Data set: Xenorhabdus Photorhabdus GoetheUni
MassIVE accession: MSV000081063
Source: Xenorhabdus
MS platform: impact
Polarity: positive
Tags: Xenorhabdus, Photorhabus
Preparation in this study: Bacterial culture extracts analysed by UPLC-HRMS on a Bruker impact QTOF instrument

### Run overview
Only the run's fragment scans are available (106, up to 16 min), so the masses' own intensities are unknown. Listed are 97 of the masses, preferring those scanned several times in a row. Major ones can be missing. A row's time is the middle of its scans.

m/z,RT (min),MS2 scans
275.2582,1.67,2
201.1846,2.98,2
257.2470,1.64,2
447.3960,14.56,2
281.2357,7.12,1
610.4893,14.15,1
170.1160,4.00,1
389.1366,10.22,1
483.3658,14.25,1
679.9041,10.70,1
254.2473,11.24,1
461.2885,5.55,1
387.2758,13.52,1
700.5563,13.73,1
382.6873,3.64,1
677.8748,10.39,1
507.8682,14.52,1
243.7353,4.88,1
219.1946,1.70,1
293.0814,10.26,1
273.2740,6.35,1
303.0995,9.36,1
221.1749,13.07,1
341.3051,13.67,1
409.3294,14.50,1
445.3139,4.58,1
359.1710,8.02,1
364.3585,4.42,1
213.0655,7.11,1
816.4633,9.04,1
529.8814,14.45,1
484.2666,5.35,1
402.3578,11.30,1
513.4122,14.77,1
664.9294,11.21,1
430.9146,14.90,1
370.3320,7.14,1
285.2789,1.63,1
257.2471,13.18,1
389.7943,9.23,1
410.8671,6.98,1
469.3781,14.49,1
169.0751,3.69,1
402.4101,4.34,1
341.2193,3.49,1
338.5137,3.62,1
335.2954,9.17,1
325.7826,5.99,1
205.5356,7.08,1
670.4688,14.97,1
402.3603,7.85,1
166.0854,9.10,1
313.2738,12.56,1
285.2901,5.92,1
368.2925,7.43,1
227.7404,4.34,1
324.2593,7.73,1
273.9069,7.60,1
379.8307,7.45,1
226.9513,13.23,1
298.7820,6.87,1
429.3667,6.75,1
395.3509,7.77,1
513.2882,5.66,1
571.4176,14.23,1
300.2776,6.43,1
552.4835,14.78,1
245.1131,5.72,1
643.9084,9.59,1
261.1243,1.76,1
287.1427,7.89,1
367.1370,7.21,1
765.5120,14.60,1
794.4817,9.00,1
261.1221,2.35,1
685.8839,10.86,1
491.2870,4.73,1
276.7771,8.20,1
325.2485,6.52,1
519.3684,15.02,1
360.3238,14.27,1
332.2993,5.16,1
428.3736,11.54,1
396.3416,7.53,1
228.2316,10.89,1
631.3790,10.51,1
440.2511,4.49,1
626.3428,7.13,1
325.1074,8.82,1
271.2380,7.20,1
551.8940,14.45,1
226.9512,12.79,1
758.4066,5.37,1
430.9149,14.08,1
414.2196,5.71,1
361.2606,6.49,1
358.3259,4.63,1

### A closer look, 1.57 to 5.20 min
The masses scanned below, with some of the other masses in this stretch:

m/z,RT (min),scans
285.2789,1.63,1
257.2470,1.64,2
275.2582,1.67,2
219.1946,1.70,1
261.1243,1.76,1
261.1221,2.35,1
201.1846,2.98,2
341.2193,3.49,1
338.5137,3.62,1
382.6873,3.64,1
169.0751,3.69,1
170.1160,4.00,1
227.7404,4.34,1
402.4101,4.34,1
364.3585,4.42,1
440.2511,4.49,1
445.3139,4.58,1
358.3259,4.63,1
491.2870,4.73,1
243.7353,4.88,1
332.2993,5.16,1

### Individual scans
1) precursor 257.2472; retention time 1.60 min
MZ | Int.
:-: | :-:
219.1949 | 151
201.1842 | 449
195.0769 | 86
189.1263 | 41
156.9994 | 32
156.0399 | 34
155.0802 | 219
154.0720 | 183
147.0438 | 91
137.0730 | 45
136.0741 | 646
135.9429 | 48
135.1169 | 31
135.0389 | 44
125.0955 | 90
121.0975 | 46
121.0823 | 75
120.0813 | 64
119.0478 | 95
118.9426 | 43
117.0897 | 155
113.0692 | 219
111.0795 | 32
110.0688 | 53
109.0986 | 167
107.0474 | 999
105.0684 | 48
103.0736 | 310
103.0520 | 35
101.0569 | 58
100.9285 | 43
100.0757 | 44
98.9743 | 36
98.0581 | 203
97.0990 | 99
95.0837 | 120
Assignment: Tentative composition C16H33O2+. A better scan would help confirm this. Much of the strong signal is not assigned to this ion.

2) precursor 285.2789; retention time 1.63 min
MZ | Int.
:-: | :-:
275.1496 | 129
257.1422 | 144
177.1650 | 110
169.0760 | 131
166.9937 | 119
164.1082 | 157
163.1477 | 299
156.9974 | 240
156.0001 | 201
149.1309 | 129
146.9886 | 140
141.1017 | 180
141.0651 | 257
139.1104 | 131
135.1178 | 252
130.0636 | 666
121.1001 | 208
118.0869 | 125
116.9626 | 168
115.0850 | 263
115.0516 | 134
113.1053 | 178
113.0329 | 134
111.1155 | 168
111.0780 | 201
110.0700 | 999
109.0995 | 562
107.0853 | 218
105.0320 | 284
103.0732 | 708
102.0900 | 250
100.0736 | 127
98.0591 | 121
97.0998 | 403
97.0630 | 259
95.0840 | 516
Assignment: Tentative composition C18H37O2+. Much of the strong signal is not assigned to this ion.

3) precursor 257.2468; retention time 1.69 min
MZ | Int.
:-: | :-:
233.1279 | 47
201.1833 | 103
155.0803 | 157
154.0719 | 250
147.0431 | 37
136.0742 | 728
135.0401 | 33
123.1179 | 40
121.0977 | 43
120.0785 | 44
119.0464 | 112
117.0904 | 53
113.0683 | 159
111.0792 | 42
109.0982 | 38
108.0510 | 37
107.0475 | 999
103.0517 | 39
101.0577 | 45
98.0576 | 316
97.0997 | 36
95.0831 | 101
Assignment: Tentative composition C16H33O2+. A better scan would help confirm this. Much of the strong signal is not assigned to this ion.

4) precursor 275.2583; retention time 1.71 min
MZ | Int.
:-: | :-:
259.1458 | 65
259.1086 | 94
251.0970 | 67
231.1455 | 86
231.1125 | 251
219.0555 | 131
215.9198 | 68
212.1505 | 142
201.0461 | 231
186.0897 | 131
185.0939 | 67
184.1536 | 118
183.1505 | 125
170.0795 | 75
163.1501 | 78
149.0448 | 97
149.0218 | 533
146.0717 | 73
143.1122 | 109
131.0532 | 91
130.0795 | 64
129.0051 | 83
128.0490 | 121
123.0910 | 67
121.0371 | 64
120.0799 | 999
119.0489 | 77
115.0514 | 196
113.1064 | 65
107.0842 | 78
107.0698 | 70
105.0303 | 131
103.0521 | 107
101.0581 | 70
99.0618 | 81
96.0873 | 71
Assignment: No formula scored well. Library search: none.

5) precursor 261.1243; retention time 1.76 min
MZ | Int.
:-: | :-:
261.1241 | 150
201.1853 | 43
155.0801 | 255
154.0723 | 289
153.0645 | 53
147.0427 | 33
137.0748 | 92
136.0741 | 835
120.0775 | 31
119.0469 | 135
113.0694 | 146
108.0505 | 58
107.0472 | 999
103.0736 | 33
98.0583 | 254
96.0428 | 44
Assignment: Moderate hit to cyclo(tyrosyl-prolyl), O=C1C(Cc2ccc(O)cc2)N=C(O)C2CCCN12; C14H16N2O3 as [M+H]+. The formula is firmer than the structure. (Organic acids and derivatives / Carboxylic acids and derivatives).
Assigned peaks: 98.0583 C5H8NO+ (loss of C9H9NO2) | 107.0472 C7H7O+ (loss of C7H10N2O2) | 113.0694 C5H9N2O+ (loss of C9H8O2) | 119.0469 C8H7O+ (loss of C6H10N2O2) | 136.0741 C8H10NO+ (loss of C6H7NO2) | 147.0427 C9H7O2+ (loss of C5H10N2O) | 153.0645 C7H9N2O2+ (loss of C7H8O) | 155.0801 C7H11N2O2+ (loss of C7H6O)

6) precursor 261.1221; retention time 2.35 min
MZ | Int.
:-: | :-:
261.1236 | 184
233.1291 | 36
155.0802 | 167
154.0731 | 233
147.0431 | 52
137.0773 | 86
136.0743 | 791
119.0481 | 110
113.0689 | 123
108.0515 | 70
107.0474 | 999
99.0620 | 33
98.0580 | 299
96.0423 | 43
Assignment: cyclo(tyrosyl-prolyl), C14H16N2O3, [M+H]+, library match (level 2). SMILES O=C1C(Cc2ccc(O)cc2)N=C(O)C2CCCN12.
Assigned peaks: 98.0580 C5H8NO+ (loss of C9H9NO2) | 107.0474 C7H7O+ hydroxybenzyl | 113.0689 C5H9N2O+ (loss of C9H8O2) | 119.0481 C8H7O+ (loss of C6H10N2O2) | 136.0743 C8H10NO+ tyrosine immonium | 147.0431 C9H7O2+ (loss of C5H10N2O) | 155.0802 C7H11N2O2+ (loss of C7H6O) | 261.1236 C14H17N2O3+ precursor

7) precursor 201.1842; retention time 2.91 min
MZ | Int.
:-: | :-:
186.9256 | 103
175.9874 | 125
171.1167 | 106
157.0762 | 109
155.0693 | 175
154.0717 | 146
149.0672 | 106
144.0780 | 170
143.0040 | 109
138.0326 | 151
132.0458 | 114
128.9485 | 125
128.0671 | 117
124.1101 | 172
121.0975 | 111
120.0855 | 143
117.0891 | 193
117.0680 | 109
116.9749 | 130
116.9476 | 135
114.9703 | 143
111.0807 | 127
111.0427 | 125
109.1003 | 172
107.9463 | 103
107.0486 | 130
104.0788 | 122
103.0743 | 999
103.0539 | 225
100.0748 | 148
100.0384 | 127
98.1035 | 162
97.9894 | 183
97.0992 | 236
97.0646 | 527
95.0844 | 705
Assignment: Tentative composition C12H25O2+. Much of the strong signal is not assigned to this ion.

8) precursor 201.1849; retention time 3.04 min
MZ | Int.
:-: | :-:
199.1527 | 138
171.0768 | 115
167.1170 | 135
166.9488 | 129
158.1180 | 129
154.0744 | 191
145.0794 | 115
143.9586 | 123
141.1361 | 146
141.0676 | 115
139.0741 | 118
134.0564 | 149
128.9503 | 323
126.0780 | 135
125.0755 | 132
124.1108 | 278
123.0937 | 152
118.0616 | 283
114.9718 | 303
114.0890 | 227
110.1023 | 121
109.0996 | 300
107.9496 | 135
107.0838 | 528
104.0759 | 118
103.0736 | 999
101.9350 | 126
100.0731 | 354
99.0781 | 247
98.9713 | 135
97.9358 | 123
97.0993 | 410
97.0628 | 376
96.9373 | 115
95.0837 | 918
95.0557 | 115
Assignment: Tentative composition C12H25O2+. Much of the strong signal is not assigned to this ion.

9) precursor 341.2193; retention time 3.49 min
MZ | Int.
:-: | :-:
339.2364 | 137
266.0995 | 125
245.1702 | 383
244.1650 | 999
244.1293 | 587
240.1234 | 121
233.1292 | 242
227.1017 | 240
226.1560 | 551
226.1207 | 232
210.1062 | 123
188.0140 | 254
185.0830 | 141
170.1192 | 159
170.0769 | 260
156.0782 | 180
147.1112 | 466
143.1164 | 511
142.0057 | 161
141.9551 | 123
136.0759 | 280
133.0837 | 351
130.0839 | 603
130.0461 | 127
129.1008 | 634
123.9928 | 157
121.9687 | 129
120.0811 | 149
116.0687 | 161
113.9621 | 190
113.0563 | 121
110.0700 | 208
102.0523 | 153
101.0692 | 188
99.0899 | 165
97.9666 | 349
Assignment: [M+H]+ of C16H28N4O4; a weak lead is prolylprolyllysine, NCCCCC(NC(=O)C1CCCN1C(=O)C1CCCN1)C(=O)O or something close to it. A better scan would help confirm this.
Chance of each structure for C16H28N4O4 [M+H]+: 6% prolylprolyllysine, NCCCCC(NC(=O)C1CCCN1C(=O)C1CCCN1)C(=O)O | 5% Pro-Lys-Pro, NCCCCC(NC(=O)C1CCCN1)C(=O)N1CCCC1C(=O)O | 89% other
Assigned peaks: 99.0899 C5H11N2+ | 101.0692 C4H9N2O+ | 110.0700 C5H8N3+ | 116.0687 C5H10NO2+ | 120.0811 C8H10N+ | 129.1008 C6H13N2O+ | 130.0839 C6H12NO2+ | 136.0759 C8H10NO+ | 143.1164 C7H15N2O+ (loss of C9H14N2O3) | 147.1112 C6H15N2O2+ (loss of C10H14N2O2) | 156.0782 C11H10N+ | 226.1207 C15H16NO+ | 227.1017 C10H15N2O4+ (loss of C6H14N2) | 244.1650 C11H22N3O3+ (loss of C5H7NO)

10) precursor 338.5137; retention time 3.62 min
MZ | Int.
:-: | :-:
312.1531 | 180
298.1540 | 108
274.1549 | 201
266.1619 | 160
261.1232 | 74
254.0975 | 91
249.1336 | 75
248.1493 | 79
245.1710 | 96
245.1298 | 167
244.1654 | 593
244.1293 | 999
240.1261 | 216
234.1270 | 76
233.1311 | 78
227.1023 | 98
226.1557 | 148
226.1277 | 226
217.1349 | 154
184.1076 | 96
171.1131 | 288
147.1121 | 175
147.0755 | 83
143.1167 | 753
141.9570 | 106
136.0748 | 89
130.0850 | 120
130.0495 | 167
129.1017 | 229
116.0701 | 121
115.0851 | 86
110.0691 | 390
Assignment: By mass alone: 116.0701 C5H10NO2+, 115.0851 C5H11N2O+. No formula scored well. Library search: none.

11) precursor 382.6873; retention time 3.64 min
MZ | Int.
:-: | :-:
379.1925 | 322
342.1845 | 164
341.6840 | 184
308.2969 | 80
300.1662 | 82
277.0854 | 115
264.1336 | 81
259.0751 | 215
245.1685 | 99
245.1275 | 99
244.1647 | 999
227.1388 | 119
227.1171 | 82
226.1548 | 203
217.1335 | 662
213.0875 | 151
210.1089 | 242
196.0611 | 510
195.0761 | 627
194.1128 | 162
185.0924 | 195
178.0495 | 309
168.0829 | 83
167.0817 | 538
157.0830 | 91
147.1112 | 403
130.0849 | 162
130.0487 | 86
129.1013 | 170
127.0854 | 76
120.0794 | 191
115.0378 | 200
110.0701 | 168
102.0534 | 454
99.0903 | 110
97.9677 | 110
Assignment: By mass alone: 102.0534 C4H8NO2+, 99.0903 C5H11N2+. No formula scored well. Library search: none.

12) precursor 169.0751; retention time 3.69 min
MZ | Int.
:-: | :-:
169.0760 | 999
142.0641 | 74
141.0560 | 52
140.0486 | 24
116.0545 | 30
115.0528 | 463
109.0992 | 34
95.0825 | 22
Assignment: Tentatively Norharman, c1ccc2c(c1)[nH]c1cnccc12 (C11H8N2, [M+H]+). Likely class: Indoles and derivatives. A better scan would help confirm this.
Chance of each structure for C11H8N2 [M+H]+: 58% Norharman, c1ccc2c(c1)[nH]c1cnccc12 | 4% Carboline, c1ccc2c(c1)[nH]c1ncccc12 | 38% other
Assigned peaks: 115.0528 C9H7+ (loss of C2H2N2) | 140.0486 C10H6N+ (loss of CH3N) | 142.0641 C10H8N+ (loss of HCN) | 169.0760 C11H9N2+ precursor

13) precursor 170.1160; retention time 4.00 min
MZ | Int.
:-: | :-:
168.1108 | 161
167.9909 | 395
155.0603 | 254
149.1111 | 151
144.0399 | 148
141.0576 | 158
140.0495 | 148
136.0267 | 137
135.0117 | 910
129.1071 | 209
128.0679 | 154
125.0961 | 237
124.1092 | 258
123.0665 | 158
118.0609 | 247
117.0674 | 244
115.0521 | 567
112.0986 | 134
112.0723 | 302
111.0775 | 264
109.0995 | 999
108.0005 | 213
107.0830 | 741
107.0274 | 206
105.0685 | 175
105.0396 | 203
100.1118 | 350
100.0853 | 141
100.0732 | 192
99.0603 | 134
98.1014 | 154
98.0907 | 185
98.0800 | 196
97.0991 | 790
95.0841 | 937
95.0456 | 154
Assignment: Tentative composition C9H16NO2+. Much of the strong signal is not assigned to this ion.

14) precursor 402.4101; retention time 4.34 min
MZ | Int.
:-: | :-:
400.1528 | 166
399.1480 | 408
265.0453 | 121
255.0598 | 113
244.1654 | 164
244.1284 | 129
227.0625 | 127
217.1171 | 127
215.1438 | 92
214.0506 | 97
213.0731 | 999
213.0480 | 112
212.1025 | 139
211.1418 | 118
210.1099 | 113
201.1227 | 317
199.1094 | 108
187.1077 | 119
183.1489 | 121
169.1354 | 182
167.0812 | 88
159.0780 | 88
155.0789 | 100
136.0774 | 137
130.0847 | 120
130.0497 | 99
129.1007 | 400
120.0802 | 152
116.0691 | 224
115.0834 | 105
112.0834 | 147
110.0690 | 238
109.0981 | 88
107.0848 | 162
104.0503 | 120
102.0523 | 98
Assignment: By mass alone: 120.0802 C8H10N+, 116.0691 C5H10NO2+, 102.0523 C4H8NO2+. Commonly read as 120.0802 (phenylalanine immonium), though other structures fit. No formula scored well. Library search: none.

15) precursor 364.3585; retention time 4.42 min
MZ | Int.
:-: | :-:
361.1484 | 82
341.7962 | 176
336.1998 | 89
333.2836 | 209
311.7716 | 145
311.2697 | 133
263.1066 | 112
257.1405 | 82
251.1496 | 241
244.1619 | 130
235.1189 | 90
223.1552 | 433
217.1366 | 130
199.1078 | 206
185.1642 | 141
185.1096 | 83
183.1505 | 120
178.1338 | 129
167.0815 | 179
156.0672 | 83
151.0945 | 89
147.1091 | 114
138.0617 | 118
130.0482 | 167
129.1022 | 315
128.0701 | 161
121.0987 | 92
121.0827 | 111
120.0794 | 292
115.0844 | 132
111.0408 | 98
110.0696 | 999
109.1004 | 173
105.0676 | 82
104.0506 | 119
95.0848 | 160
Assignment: By mass alone: 115.0844 C5H11N2O+. No formula scored well. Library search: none.

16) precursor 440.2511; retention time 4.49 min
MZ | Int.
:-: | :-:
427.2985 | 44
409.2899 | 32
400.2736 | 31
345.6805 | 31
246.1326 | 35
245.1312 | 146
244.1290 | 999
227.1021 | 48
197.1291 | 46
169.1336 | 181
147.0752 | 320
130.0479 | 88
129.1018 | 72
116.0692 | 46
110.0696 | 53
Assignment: Ion C20H34N5O6+, likely [M+H]+ of C20H33N5O6; structure open. Likely class: Polypeptides.
Chance of each structure for C20H33N5O6 [M+H]+: 21% CC(C)C(NC(=O)C1CCCN1)C(=O)N1CCCC1C(=O)NC(CCC(N)=O)C(=O)O (in silico) | 79% other
Assigned peaks: 110.0696 C5H8N3+ | 116.0692 C5H10NO2+ | 129.1018 C6H13N2O+ | 130.0479 C5H8NO3+ | 147.0752 C5H11N2O3+ | 169.1336 C9H17N2O+ | 197.1291 C15H17+

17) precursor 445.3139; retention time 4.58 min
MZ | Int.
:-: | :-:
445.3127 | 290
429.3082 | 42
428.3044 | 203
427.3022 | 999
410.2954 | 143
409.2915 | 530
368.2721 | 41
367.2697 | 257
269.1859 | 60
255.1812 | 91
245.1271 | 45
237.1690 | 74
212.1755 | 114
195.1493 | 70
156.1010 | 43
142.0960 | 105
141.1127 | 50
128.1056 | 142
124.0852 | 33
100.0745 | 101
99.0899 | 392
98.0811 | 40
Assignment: Tentative composition C20H41N6O5+. Another ion of the same compound would help confirm this.
Assigned peaks: 99.0899 C5H11N2+ | 100.0745 C5H10NO+ | 128.1056 C7H14NO+ | 141.1127 C6H13N4+ | 142.0960 C6H12N3O+ | 156.1010 C8H14NO2+ | 195.1493 C11H19N2O+ | 367.2697 C19H35N4O3+ (loss of CH6N2O2) | 409.2915 C20H37N6O3+ (loss of 2 H2O) | 427.3022 C20H39N6O4+ (loss of H2O) | 445.3127 C20H41N6O5+ precursor

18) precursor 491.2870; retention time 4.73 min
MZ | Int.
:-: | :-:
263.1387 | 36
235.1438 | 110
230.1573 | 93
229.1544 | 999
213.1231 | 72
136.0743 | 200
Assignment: The ion is C25H39N4O6+.
Assigned peaks: 136.0743 C8H10NO+

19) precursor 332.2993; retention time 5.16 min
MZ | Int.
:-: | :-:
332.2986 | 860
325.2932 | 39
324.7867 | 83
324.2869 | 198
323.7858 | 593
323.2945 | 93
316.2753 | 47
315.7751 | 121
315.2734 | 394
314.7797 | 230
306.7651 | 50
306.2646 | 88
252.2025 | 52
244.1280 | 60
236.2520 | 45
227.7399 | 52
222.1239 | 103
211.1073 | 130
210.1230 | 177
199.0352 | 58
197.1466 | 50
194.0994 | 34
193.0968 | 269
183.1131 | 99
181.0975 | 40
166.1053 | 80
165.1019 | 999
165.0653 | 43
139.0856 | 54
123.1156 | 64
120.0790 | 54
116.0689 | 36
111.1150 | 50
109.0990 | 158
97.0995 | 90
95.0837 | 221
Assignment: Precursor loses NH3 to 315.2734. By mass alone: 111.1150 C8H15+, 97.0995 C7H13+. No formula scored well. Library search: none.

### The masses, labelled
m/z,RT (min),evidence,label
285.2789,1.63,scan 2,tentatively C18H37O2+ (the spectrum may be mixed)
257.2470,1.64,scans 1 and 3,tentatively C16H33O2+ (the spectrum may be mixed)
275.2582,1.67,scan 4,no label
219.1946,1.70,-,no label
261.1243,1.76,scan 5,"tentatively cyclo(tyrosyl-prolyl) or an isomer, C14H16N2O3 [M+H]+"
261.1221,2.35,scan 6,"putatively cyclo(tyrosyl-prolyl), C14H16N2O3 [M+H]+"
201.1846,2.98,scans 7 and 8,tentatively C12H25O2+ (the spectrum may be mixed)
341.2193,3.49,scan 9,"tentatively prolylprolyllysine or an isomer, C16H28N4O4 [M+H]+"
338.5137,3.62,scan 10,no label
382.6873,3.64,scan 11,no label
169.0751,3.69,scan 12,"tentatively Norharman, C11H8N2 [M+H]+"
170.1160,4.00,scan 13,tentatively C9H16NO2+ (the spectrum may be mixed)
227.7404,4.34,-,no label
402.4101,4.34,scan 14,no label
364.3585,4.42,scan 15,no label
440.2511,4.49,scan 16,probably C20H33N5O6 [M+H]+
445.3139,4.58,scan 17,tentatively C20H41N6O5+
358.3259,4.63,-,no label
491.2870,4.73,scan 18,C25H39N4O6+
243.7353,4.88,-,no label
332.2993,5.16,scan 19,no label